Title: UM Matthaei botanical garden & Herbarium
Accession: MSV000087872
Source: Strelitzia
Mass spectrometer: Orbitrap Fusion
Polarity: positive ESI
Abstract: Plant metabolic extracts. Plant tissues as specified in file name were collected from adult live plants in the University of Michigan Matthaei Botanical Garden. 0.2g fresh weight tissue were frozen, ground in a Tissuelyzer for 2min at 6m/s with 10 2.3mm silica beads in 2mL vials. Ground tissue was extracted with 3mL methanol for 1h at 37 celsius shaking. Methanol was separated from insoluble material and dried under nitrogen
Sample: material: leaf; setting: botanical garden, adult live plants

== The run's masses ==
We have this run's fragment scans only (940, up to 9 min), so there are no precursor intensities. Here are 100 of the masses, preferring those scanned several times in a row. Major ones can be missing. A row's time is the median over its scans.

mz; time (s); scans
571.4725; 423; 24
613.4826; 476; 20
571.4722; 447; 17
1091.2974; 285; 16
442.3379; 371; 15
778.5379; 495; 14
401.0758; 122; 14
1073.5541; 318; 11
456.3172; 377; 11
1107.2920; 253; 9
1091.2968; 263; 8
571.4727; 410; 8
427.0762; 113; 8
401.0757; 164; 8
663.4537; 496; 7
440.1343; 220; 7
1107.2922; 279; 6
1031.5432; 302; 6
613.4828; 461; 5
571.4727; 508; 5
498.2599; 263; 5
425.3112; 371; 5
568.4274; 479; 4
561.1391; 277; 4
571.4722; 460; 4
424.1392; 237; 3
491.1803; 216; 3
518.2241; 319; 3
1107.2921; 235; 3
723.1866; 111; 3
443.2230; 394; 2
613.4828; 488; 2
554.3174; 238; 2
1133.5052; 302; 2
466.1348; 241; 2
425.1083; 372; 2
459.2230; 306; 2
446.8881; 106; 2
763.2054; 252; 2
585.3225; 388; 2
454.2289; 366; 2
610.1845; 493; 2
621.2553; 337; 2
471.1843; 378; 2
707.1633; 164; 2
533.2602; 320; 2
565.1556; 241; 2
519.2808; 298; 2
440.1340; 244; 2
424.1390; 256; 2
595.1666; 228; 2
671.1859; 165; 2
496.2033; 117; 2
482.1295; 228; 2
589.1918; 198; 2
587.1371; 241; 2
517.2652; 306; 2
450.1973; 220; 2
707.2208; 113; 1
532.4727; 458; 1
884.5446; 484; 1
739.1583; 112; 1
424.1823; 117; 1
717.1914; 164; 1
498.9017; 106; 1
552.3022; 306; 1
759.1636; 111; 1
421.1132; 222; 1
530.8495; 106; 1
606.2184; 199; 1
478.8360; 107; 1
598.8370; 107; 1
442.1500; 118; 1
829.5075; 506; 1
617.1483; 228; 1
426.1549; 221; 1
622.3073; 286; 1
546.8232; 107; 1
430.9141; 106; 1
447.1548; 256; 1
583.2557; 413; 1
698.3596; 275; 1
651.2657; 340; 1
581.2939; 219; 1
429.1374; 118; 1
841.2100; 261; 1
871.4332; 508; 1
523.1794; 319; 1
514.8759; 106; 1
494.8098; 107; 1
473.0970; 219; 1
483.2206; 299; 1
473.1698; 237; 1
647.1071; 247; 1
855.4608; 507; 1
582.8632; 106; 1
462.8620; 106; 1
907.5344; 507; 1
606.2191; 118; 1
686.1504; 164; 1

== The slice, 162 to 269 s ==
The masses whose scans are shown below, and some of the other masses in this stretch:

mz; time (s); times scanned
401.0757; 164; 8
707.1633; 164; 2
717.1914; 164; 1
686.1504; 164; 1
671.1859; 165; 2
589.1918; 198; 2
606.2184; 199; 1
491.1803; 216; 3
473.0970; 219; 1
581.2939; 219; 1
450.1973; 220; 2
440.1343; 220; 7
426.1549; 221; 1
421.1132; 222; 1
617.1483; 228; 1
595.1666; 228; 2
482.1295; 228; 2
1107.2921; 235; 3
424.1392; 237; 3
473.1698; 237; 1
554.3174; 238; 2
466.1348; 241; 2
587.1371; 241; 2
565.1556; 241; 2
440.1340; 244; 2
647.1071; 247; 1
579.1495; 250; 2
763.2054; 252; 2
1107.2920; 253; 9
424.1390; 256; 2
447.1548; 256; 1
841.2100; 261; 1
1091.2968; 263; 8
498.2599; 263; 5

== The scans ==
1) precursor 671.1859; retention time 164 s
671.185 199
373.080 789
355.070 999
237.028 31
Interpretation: Likely siloxane background ion. Confidence 0.95.

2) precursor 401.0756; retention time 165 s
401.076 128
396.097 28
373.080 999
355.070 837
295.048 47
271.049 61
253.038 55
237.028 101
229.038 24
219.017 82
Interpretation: Likely metal adduct ion. A better scan would help confirm this. Confidence 0.71.

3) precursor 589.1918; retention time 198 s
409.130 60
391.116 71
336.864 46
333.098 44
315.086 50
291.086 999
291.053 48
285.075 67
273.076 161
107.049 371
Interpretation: C29H33O13+; most likely C29H32O13 as [M+H]+. No structure assigned. Confidence 0.73.
Peaks:
- m/z 107.049 C7H7O+
- m/z 273.076 C15H13O5+
- m/z 285.075 C16H13O5+
- m/z 291.086 C15H15O6+
- m/z 315.086 C17H15O6+
- m/z 333.098 C17H17O7+
- m/z 391.116 C23H19O6+
- m/z 409.130 C23H21O7+

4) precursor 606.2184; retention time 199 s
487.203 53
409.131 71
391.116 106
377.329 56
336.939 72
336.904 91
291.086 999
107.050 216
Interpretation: Comes out with scan 3, and together they fit one molecule, C29H32O13, as [M+H]+ there and [M+NH4]+ here. That would make the ion C29H36NO13+.
Peaks:
- m/z 107.050 C7H7O+
- m/z 291.086 C15H15O6+

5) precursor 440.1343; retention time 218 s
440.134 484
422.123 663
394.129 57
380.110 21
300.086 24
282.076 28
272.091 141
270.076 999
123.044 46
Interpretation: Composition C23H22NO8+; not identified further. Confidence 0.96.
Peaks:
- m/z 123.044 C7H7O2+
- m/z 270.076 C15H12NO4+
- m/z 272.091 C15H14NO4+
- m/z 394.129 C22H20NO6+ (CH2O2 lost)
- m/z 422.123 C23H20NO7+ (H2O lost)
- m/z 440.134 precursor

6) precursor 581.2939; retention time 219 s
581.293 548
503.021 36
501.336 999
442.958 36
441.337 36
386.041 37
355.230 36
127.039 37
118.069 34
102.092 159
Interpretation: Losses from the precursor: SO3 to 501.336. Low-mass fragments fit 102.092 C5H12NO+.

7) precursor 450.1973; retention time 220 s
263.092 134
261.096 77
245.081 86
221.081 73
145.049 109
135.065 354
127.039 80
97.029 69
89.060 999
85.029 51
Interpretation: C19H32NO11+; most likely C19H28O11 as [M+NH4]+. No structure assigned. Confidence 0.99.
Peaks:
- m/z 85.029 C4H5O2+
- m/z 89.060 C4H9O2+
- m/z 97.029 C5H5O2+
- m/z 127.039 C6H7O3+
- m/z 135.065 C5H11O4+
- m/z 145.049 C6H9O4+
- m/z 221.081 C12H13O4+
- m/z 245.081 C14H13O4+
- m/z 261.096 C11H17O7+
Chance of each structure for C19H28O11 [M+NH4]+:
- CC(O)C(C)(O)C(=O)OCC1OC(OCCc2ccc(O)c(O)c2)C(O)C(O)C1O (in silico) 16%
- something else 84%

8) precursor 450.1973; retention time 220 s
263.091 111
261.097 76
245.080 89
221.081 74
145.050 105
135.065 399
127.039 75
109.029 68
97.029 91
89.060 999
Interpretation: C19H32NO11+; most likely C19H28O11 as [M+NH4]+. No structure assigned. Confidence 0.99.
Peaks:
- m/z 89.060 C4H9O2+
- m/z 97.029 C5H5O2+
- m/z 109.029 C6H5O2+
- m/z 127.039 C6H7O3+
- m/z 135.065 C5H11O4+
- m/z 145.050 C6H9O4+
- m/z 221.081 C12H13O4+
- m/z 245.080 C14H13O4+
- m/z 261.097 C11H17O7+
Chance of each structure for C19H28O11 [M+NH4]+:
- CC(O)C(C)(O)C(=O)OCC1OC(OCCc2ccc(O)c(O)c2)C(O)C(O)C1O (in silico) 16%
- something else 84%

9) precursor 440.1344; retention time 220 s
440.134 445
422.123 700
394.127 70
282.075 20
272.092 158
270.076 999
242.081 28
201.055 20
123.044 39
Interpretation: Composition C23H22NO8+; not identified further. Confidence 0.96.
Peaks:
- m/z 270.076 C15H12NO4+
- m/z 272.092 C15H14NO4+
- m/z 394.127 C22H20NO6+ (CH2O2 lost)
- m/z 422.123 C23H20NO7+ (H2O lost)
- m/z 440.134 precursor

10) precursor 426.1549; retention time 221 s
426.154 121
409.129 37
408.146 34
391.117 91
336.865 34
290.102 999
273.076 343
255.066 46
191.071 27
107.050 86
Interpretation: Best ion formula, uncertain: C23H24NO7+. Confidence 0.55.
Peaks:
- m/z 107.050 C7H7O+
- m/z 255.066 C15H11O4+
- m/z 273.076 C15H13O5+
- m/z 290.102 C15H16NO5+
- m/z 391.117 C23H19O6+ (H2O + NH3 lost)
- m/z 426.154 precursor

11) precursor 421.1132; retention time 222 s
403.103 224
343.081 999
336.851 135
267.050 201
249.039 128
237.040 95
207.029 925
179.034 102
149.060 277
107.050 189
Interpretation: Best ion formula, uncertain: C20H21O10+. Confidence 0.84.
Peaks:
- m/z 107.050 C7H7O+
- m/z 149.060 C9H9O2+
- m/z 179.034 C9H7O4+
- m/z 207.029 C10H7O5+
- m/z 237.040 C11H9O6+
- m/z 249.039 C12H9O6+
- m/z 267.050 C12H11O7+
- m/z 343.081 C18H15O7+ (C2H6O3 lost)
- m/z 403.103 C20H19O9+ (H2O lost)

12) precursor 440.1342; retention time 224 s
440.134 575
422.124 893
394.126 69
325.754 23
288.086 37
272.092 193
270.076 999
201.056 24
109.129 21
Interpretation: Composition C23H22NO8+; not identified further. Confidence 0.96.
Peaks:
- m/z 270.076 C15H12NO4+
- m/z 272.092 C15H14NO4+
- m/z 422.124 C23H20NO7+ (H2O lost)
- m/z 440.134 precursor

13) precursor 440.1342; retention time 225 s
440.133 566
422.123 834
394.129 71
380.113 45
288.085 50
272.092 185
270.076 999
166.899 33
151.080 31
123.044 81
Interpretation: Composition C23H22NO8+; not identified further. Confidence 0.96.
Peaks:
- m/z 123.044 C7H7O2+
- m/z 270.076 C15H12NO4+
- m/z 272.092 C15H14NO4+
- m/z 288.085 C15H14NO5+
- m/z 380.113 C21H18NO6+ (C2H4O2 lost)
- m/z 394.129 C22H20NO6+ (CH2O2 lost)
- m/z 422.123 C23H20NO7+ (H2O lost)
- m/z 440.133 precursor

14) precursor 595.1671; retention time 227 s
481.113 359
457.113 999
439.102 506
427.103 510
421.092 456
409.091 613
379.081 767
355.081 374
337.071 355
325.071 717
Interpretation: Neutral formula C27H30O15 ([M+H]+); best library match Vicenin 2, SMILES O=c1cc(-c2ccc(O)cc2)oc2c(C3OC(CO)C(O)C(O)C3O)c(O)c(C3OC(CO)C(O)C(O)C3O)c(O)c12. Compound class: Phenylpropanoids and polyketides > Flavonoids.
Peaks:
- m/z 325.071 C18H13O6+
- m/z 337.071 C19H13O6+
- m/z 355.081 C19H15O7+
- m/z 427.103 C22H19O9+
- m/z 457.113 C23H21O10+
- m/z 481.113 C25H21O10+

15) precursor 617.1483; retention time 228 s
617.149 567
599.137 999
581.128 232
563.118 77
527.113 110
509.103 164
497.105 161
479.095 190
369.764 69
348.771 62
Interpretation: Comes out with scan 14, and together they fit one molecule, C27H30O15, as [M+H]+ there and [M+Na]+ here. So this ion is probably C27H30NaO15+.
Peaks:
- m/z 497.105 C23H22NaO11+
- m/z 509.103 C24H22NaO11+
- m/z 599.137 C27H28NaO14+ (H2O lost)
- m/z 617.149 precursor

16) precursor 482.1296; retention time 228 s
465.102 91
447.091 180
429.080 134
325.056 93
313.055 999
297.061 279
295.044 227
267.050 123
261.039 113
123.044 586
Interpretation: C21H24NO12+; most likely C21H20O12 as [M+NH4]+. No structure assigned. Confidence 0.99. Likely class: Flavonoids.
Peaks:
- m/z 123.044 C7H7O2+
- m/z 261.039 C13H9O6+
- m/z 267.050 C12H11O7+
- m/z 295.044 C13H11O8+
- m/z 297.061 C13H13O8+
- m/z 313.055 C13H13O9+
- m/z 325.056 C14H13O9+
- m/z 429.080 C21H17O10+ (2 H2O + NH3 lost)
- m/z 447.091 C21H19O11+ (H2O + NH3 lost)
- m/z 465.102 C21H21O12+ (NH3 lost)

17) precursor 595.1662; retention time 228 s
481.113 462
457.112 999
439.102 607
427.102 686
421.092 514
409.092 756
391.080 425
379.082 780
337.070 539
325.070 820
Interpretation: Putatively Vicenin 2 (C27H30O15, [M+H]+): c1(-c2cc(=O)c3c(O)c(C4OC(CO)C(O)C(O)C4O)c(O)c(C4OC(CO)C(O)C(O)C4O)c3o2)ccc(O)cc1. Compound class: Phenylpropanoids and polyketides / Flavonoids.
Peaks:
- m/z 325.070 C18H13O6+
- m/z 337.070 C19H13O6+
- m/z 427.102 C22H19O9+
- m/z 457.112 C23H21O10+
- m/z 481.113 C25H21O10+

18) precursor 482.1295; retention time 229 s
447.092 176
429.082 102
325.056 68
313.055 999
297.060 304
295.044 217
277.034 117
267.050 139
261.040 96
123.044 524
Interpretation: C21H24NO12+; most likely C21H20O12 as [M+NH4]+. No structure assigned. Confidence 0.99. Likely class: Flavonoids.
Peaks:
- m/z 123.044 C7H7O2+
- m/z 261.040 C13H9O6+
- m/z 267.050 C12H11O7+
- m/z 277.034 C13H9O7+
- m/z 295.044 C13H11O8+
- m/z 297.060 C13H13O8+
- m/z 313.055 C13H13O9+
- m/z 325.056 C14H13O9+
- m/z 429.082 C21H17O10+ (2 H2O + NH3 lost)
- m/z 447.092 C21H19O11+ (H2O + NH3 lost)

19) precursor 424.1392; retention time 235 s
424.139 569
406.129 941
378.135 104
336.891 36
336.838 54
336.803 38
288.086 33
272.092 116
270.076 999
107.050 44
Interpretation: C23H22NO7+; most likely C23H21NO7 as [M+H]+. No structure assigned. Confidence 0.85.
Peaks:
- m/z 107.050 C7H7O+
- m/z 270.076 C15H12NO4+
- m/z 272.092 C15H14NO4+
- m/z 378.135 C22H20NO5+ (CH2O2 lost)
- m/z 406.129 C23H20NO6+ (H2O lost)
- m/z 424.139 precursor

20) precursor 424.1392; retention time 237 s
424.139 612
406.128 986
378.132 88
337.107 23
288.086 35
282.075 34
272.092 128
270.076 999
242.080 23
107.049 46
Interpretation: C23H22NO7+; most likely C23H21NO7 as [M+H]+. No structure assigned. Confidence 0.86.
Peaks:
- m/z 107.049 C7H7O+
- m/z 270.076 C15H12NO4+
- m/z 272.092 C15H14NO4+
- m/z 378.132 C22H20NO5+ (CH2O2 lost)
- m/z 406.128 C23H20NO6+ (H2O lost)
- m/z 424.139 precursor

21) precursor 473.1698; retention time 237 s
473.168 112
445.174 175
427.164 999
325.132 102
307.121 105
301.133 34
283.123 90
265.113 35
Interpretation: Candidate ion formulas, none certain: C27H25N2O6+, score 0.65. Top candidate: [M+H]+ of C27H24N2O6. Under C27H25N2O6+: peaks explained: 445.174 C26H25N2O5+, 427.164 C26H23N2O4+, 283.123 C20H15N2+. Losses from the precursor: CO to 445.174, CH2O2 to 427.164.

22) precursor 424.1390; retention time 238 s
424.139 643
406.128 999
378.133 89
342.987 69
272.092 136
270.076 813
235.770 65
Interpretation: C23H22NO7+; most likely C23H21NO7 as [M+H]+. No structure assigned. Confidence 0.85.
Peaks:
- m/z 270.076 C15H12NO4+
- m/z 272.092 C15H14NO4+
- m/z 378.133 C22H20NO5+ (CH2O2 lost)
- m/z 406.128 C23H20NO6+ (H2O lost)
- m/z 424.139 precursor

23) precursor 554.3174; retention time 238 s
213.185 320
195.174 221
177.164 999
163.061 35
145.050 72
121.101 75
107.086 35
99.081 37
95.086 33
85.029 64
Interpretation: C25H48NO12+; most likely C25H44O12 as [M+NH4]+. No structure assigned. Confidence 0.99.
Peaks:
- m/z 85.029 C4H5O2+
- m/z 121.101 C9H13+
- m/z 145.050 C6H9O4+
- m/z 177.164 C13H21+
- m/z 195.174 C13H23O+
- m/z 213.185 C13H25O2+

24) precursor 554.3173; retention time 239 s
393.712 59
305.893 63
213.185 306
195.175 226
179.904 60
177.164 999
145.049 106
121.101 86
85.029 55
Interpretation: C25H48NO12+; most likely C25H44O12 as [M+NH4]+. No structure assigned. Confidence 0.98.
Peaks:
- m/z 85.029 C4H5O2+
- m/z 121.101 C9H13+
- m/z 145.049 C6H9O4+
- m/z 177.164 C13H21+
- m/z 195.175 C13H23O+
- m/z 213.185 C13H25O2+

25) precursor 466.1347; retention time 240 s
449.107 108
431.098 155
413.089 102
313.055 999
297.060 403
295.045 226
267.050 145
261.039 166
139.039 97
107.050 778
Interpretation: C21H24NO11+; most likely C21H20O11 as [M+NH4]+. No structure assigned. Confidence 0.99. Likely class: Flavonoids.
Peaks:
- m/z 107.050 C7H7O+
- m/z 139.039 C7H7O3+
- m/z 261.039 C13H9O6+
- m/z 267.050 C12H11O7+
- m/z 295.045 C13H11O8+
- m/z 297.060 C13H13O8+
- m/z 313.055 C13H13O9+
- m/z 413.089 C21H17O9+ (2 H2O + NH3 lost)
- m/z 431.098 C21H19O10+ (H2O + NH3 lost)
- m/z 449.107 C21H21O11+ (NH3 lost)

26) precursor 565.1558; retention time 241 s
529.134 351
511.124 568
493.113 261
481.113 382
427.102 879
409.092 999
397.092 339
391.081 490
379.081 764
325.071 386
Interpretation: Putatively Isoschaftoside (C26H28O14, [M+H]+): O=c1cc(-c2ccc(O)cc2)oc2c(C3OC(CO)C(O)C(O)C3O)c(O)c(C3OCC(O)C(O)C3O)c(O)c12. Compound class: Flavonoids.
Peaks:
- m/z 325.071 C18H13O6+
- m/z 397.092 C21H17O8+
- m/z 427.102 C22H19O9+
- m/z 481.113 C25H21O10+
- m/z 493.113 C26H21O10+
- m/z 511.124 C26H23O11+ (3 H2O lost)
- m/z 529.134 C26H25O12+ (2 H2O lost)

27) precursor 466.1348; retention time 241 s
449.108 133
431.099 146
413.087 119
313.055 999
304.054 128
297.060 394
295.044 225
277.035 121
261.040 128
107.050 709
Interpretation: C21H24NO11+; most likely C21H20O11 as [M+NH4]+. No structure assigned. Confidence 0.99. Likely class: Flavonoids.
Peaks:
- m/z 107.050 C7H7O+
- m/z 261.040 C13H9O6+
- m/z 277.035 C13H9O7+
- m/z 295.044 C13H11O8+
- m/z 297.060 C13H13O8+
- m/z 313.055 C13H13O9+
- m/z 413.087 C21H17O9+ (2 H2O + NH3 lost)
- m/z 431.099 C21H19O10+ (H2O + NH3 lost)
- m/z 449.108 C21H21O11+ (NH3 lost)

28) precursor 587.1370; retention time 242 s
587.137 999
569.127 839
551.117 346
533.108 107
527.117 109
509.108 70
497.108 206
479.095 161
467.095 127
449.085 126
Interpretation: Appears at about the same time as scan 26, and together they fit one molecule, C26H28O14, as [M+H]+ there and [M+Na]+ here. From this scan alone: Tentatively Schaftoside, O=c1cc(-c2ccc(O)cc2)oc2c(C3OCC(O)C(O)C3O)c(O)c(C3OC(CO)C(O)C(O)C3O)c(O)c12 (C26H28O14, [M+Na]+). Confidence 0.61. Likely class: Flavonoids.
Peaks:
- m/z 467.095 C22H20NaO10+
- m/z 527.117 C24H24NaO12+ (C2H4O2 lost)
- m/z 569.127 C26H26NaO13+ (H2O lost)
- m/z 587.137 precursor
Chance of each structure for C26H28O14 [M+Na]+:
- Schaftoside, O=c1cc(-c2ccc(O)cc2)oc2c(C3OCC(O)C(O)C3O)c(O)c(C3OC(CO)C(O)C(O)C3O)c(O)c12 61%
- Isoschaftoside, O=c1cc(-c2ccc(O)cc2)oc2c(C3OC(CO)C(O)C(O)C3O)c(O)c(C3OCC(O)C(O)C3O)c(O)c12 11%
- COc1ccc(-c2cc(=O)c3c(O)c(C4OCC(O)C(O)C4O)c(O)c(C4OCC(O)C(O)C4O)c3o2)cc1O 3%
- something else 25%

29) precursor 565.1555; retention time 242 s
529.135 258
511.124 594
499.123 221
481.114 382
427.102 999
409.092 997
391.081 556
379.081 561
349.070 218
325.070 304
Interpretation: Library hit: Isoschaftoside; C26H28O14; [M+H]+; O=c1cc(-c2ccc(O)cc2)oc2c(C3OC(CO)C(O)C(O)C3O)c(O)c(C3OCC(O)C(O)C3O)c(O)c12. Ambiguous: Schaftoside (O=c1cc(-c2ccc(O)cc2)oc2c(C3OCC(O)C(O)C3O)c(O)c(C3OC(CO)C(O)C(O)C3O)c(O)c12) fits too. Class: Phenylpropanoids and polyketides > Flavonoids.
Peaks:
- m/z 325.070 C18H13O6+
- m/z 427.102 C22H19O9+
- m/z 481.114 C25H21O10+
- m/z 499.123 C25H23O11+
- m/z 511.124 C26H23O11+ (3 H2O lost)
- m/z 529.135 C26H25O12+ (2 H2O lost)

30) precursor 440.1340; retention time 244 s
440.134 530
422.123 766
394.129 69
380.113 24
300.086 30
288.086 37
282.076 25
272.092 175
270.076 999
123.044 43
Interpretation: Composition C23H22NO8+; not identified further. Confidence 0.96.
Peaks:
- m/z 123.044 C7H7O2+
- m/z 270.076 C15H12NO4+
- m/z 272.092 C15H14NO4+
- m/z 394.129 C22H20NO6+ (CH2O2 lost)
- m/z 422.123 C23H20NO7+ (H2O lost)
- m/z 440.134 precursor

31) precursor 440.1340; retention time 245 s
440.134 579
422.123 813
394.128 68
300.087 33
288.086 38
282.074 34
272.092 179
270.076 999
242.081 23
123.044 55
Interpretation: Composition C23H22NO8+; not identified further. Confidence 0.96.
Peaks:
- m/z 123.044 C7H7O2+
- m/z 270.076 C15H12NO4+
- m/z 272.092 C15H14NO4+
- m/z 394.128 C22H20NO6+ (CH2O2 lost)
- m/z 422.123 C23H20NO7+ (H2O lost)
- m/z 440.134 precursor

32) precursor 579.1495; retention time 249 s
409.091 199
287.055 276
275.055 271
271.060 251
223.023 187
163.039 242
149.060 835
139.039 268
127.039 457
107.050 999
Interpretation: C30H27O12+; most likely C30H26O12 as [M+H]+. No structure assigned. Confidence 0.93.
Peaks:
- m/z 107.050 C7H7O+
- m/z 127.039 C6H7O3+
- m/z 139.039 C7H7O3+
- m/z 149.060 C9H9O2+
- m/z 163.039 C9H7O3+
- m/z 223.023 C10H7O6+
- m/z 271.060 C15H11O5+
- m/z 275.055 C14H11O6+
- m/z 287.055 C15H11O6+
- m/z 409.091 C22H17O8+

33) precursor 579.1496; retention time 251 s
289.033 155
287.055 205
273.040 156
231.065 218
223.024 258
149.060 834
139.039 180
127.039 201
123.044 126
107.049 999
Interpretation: C30H27O12+; most likely C30H26O12 as [M+H]+. No structure assigned. Confidence 0.94.
Peaks:
- m/z 107.049 C7H7O+
- m/z 123.044 C7H7O2+
- m/z 127.039 C6H7O3+
- m/z 139.039 C7H7O3+
- m/z 149.060 C9H9O2+
- m/z 223.024 C10H7O6+
- m/z 231.065 C13H11O4+
- m/z 273.040 C14H9O6+
- m/z 287.055 C15H11O6+
- m/z 289.033 C14H9O7+

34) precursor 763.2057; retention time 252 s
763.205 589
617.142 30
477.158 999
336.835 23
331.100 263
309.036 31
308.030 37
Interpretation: [M+Na]+ of C33H40O19: Clitorin, CC1OC(OCC2OC(Oc3c(-c4ccc(O)cc4)oc4cc(O)cc(O)c4c3=O)C(OC3OC(C)C(O)C(O)C3O)C(O)C2O)C(O)C(O)C1O, or an isomer much like it. Confidence 0.97. Likely class: Flavonoids.
Peaks:
- m/z 331.100 C12H20NaO9+
- m/z 477.158 C18H30NaO13+
- m/z 763.205 precursor
Chance of each structure for C33H40O19 [M+Na]+:
- Clitorin, CC1OC(OCC2OC(Oc3c(-c4ccc(O)cc4)oc4cc(O)cc(O)c4c3=O)C(OC3OC(C)C(O)C(O)C3O)C(O)C2O)C(O)C(O)C1O 22%
- CC1OC(OCC2OC(Oc3c(-c4ccc(O)cc4)oc4cc(O)cc(O)c4c3=O)C(O)C(OC3OC(C)C(O)C(O)C3O)C2O)C(O)C(O)C1O 9%
- something else 69%

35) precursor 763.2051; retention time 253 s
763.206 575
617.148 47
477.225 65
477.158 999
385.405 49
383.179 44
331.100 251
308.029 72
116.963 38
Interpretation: [M+Na]+ of C33H40O19: Clitorin, CC1OC(OCC2OC(Oc3c(-c4ccc(O)cc4)oc4cc(O)cc(O)c4c3=O)C(OC3OC(C)C(O)C(O)C3O)C(O)C2O)C(O)C(O)C1O, or an isomer much like it. Confidence 0.96. Likely class: Flavonoids.
Peaks:
- m/z 331.100 C12H20NaO9+
- m/z 617.148 C27H30NaO15+
- m/z 763.206 precursor
Chance of each structure for C33H40O19 [M+Na]+:
- Clitorin, CC1OC(OCC2OC(Oc3c(-c4ccc(O)cc4)oc4cc(O)cc(O)c4c3=O)C(OC3OC(C)C(O)C(O)C3O)C(O)C2O)C(O)C(O)C1O 21%
- CC1OC(OCC2OC(Oc3c(-c4ccc(O)cc4)oc4cc(O)cc(O)c4c3=O)C(O)C(OC3OC(C)C(O)C(O)C3O)C2O)C(O)C(O)C1O 9%
- something else 70%

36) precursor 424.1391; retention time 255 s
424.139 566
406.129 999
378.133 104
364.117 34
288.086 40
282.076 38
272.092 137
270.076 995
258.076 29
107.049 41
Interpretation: Composition C23H22NO7+; not identified further. Confidence 1.00.
Peaks:
- m/z 107.049 C7H7O+
- m/z 270.076 C15H12NO4+
- m/z 272.092 C15H14NO4+
- m/z 378.133 C22H20NO5+ (CH2O2 lost)
- m/z 406.129 C23H20NO6+ (H2O lost)
- m/z 424.139 precursor

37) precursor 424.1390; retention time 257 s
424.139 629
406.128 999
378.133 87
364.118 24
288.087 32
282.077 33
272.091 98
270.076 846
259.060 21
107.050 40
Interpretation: Composition C23H22NO7+; not identified further. Confidence 1.00.
Peaks:
- m/z 270.076 C15H12NO4+
- m/z 272.091 C15H14NO4+
- m/z 378.133 C22H20NO5+ (CH2O2 lost)
- m/z 406.128 C23H20NO6+ (H2O lost)
- m/z 424.139 precursor

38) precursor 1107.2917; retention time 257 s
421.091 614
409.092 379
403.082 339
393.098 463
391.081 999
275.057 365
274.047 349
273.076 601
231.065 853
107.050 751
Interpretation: Best ion formula, uncertain: C60H51O21+. Confidence 0.78. Likely class: Flavonoids.
Peaks:
- m/z 107.050 C7H7O+
- m/z 231.065 C13H11O4+
- m/z 273.076 C15H13O5+
- m/z 274.047 C14H10O6+•
- m/z 391.081 C22H15O7+
- m/z 393.098 C22H17O7+
- m/z 403.082 C23H15O7+
- m/z 409.092 C22H17O8+
- m/z 421.091 C23H17O8+

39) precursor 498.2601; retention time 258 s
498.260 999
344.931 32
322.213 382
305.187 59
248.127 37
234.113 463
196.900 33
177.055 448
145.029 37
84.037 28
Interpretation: C27H35N3O6, seen as [M+H]+. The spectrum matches Di-feruloyl-spermidine, COc1cc(C=CC(=O)NCCCCNCCCNC(=O)C=Cc2ccc(O)c(OC)c2)ccc1O (MSI level 2). Belongs to Benzenoids > Phenols.
Peaks:
- m/z 145.029 C9H5O2+
- m/z 177.055 C10H9O3+ feruloyl acylium
- m/z 234.113 C13H16NO3+
- m/z 305.187 C17H25N2O3+
- m/z 322.213 C17H28N3O3+
- m/z 498.260 precursor

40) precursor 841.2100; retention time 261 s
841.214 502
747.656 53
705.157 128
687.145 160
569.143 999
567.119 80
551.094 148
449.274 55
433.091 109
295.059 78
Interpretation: Best ion formula, uncertain: C45H38NaO15+. Confidence 0.69. Likely class: Flavonoids.
Peaks:
- m/z 551.094 C29H20NaO10+
- m/z 567.119 C37H20NaO5+
- m/z 687.145 C37H28NaO12+
- m/z 841.214 precursor

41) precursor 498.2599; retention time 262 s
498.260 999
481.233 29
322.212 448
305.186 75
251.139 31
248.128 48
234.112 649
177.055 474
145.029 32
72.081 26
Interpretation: Neutral formula C27H35N3O6 ([M+H]+); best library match Di-feruloyl-spermidine, SMILES COc1cc(C=CC(=O)NCCCCNCCCNC(=O)C=Cc2ccc(O)c(OC)c2)ccc1O. Compound class: Benzenoids / Phenols.
Peaks:
- m/z 145.029 C9H5O2+
- m/z 177.055 C10H9O3+ feruloyl acylium
- m/z 234.112 C13H16NO3+
- m/z 305.186 C17H25N2O3+
- m/z 322.212 C17H28N3O3+
- m/z 498.260 precursor

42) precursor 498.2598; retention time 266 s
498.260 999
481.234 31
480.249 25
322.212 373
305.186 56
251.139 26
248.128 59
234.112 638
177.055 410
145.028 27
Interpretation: Di-feruloyl-spermidine, C27H35N3O6, [M+H]+, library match (level 2). SMILES COc1cc(C=CC(=O)NCCCNCCCCNC(=O)C=Cc2ccc(O)c(OC)c2)ccc1O. Compound class: Benzenoids / Phenols.
Peaks:
- m/z 145.028 C9H5O2+
- m/z 177.055 C10H9O3+ feruloyl acylium
- m/z 234.112 C13H16NO3+
- m/z 305.186 C17H25N2O3+
- m/z 322.212 C17H28N3O3+
- m/z 498.260 precursor

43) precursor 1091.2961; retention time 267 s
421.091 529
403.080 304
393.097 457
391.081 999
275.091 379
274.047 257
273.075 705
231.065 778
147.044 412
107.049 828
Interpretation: Low-mass fragments fit 107.049 C7H7O+.

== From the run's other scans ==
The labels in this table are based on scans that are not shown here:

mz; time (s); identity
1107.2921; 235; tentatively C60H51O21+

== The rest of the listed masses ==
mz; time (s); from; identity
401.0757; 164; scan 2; probably a metal adduct ion
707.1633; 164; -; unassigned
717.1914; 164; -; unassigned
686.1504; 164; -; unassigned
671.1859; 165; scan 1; probably a siloxane background ion
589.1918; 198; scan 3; probably C29H32O13 [M+H]+
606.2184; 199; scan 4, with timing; probably [M+NH4]+ of the molecule that gives 589.1918 (C29H32O13)
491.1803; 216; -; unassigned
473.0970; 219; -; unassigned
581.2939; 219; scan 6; unassigned
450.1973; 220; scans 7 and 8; probably C19H28O11 [M+NH4]+
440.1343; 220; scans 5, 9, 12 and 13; C23H22NO8+
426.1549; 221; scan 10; tentatively C23H24NO7+
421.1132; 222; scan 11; tentatively C20H21O10+
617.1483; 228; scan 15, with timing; probably [M+Na]+ of the molecule that gives 595.1666 (putatively Vicenin 2)
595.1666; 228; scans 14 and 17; putatively Vicenin 2, C27H30O15 [M+H]+
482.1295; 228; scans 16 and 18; probably C21H20O12 [M+NH4]+
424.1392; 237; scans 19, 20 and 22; probably C23H21NO7 [M+H]+
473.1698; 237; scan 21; unassigned
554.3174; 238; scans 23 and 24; probably C25H44O12 [M+NH4]+
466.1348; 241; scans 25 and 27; probably C21H20O11 [M+NH4]+
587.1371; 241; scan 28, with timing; tentatively Schaftoside, C26H28O14 [M+Na]+, though it may just be [M+Na]+ of the molecule that gives 565.1556 (putatively Isoschaftoside)
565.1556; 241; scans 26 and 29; putatively Isoschaftoside, C26H28O14 [M+H]+
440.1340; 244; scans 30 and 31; C23H22NO8+
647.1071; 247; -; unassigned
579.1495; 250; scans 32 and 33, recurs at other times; probably C30H26O12 [M+H]+ (perhaps background, or a peak's tail)
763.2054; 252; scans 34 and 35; Clitorin or an isomer, C33H40O19 [M+Na]+
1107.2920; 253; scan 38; tentatively C60H51O21+
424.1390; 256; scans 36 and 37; C23H22NO7+
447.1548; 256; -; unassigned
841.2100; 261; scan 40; tentatively C45H38NaO15+
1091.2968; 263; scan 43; unassigned
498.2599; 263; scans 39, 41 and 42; putatively Di-feruloyl-spermidine, C27H35N3O6 [M+H]+

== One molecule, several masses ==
- At 198 s, 2 masses probably come from one molecule, C29H32O13: 589.1918 [M+H]+ and 606.2184 [M+NH4]+.
- At 228 s, 2 masses probably come from one molecule, putatively Vicenin 2 (C27H30O15): 595.1666 [M+H]+ and 617.1483 [M+Na]+.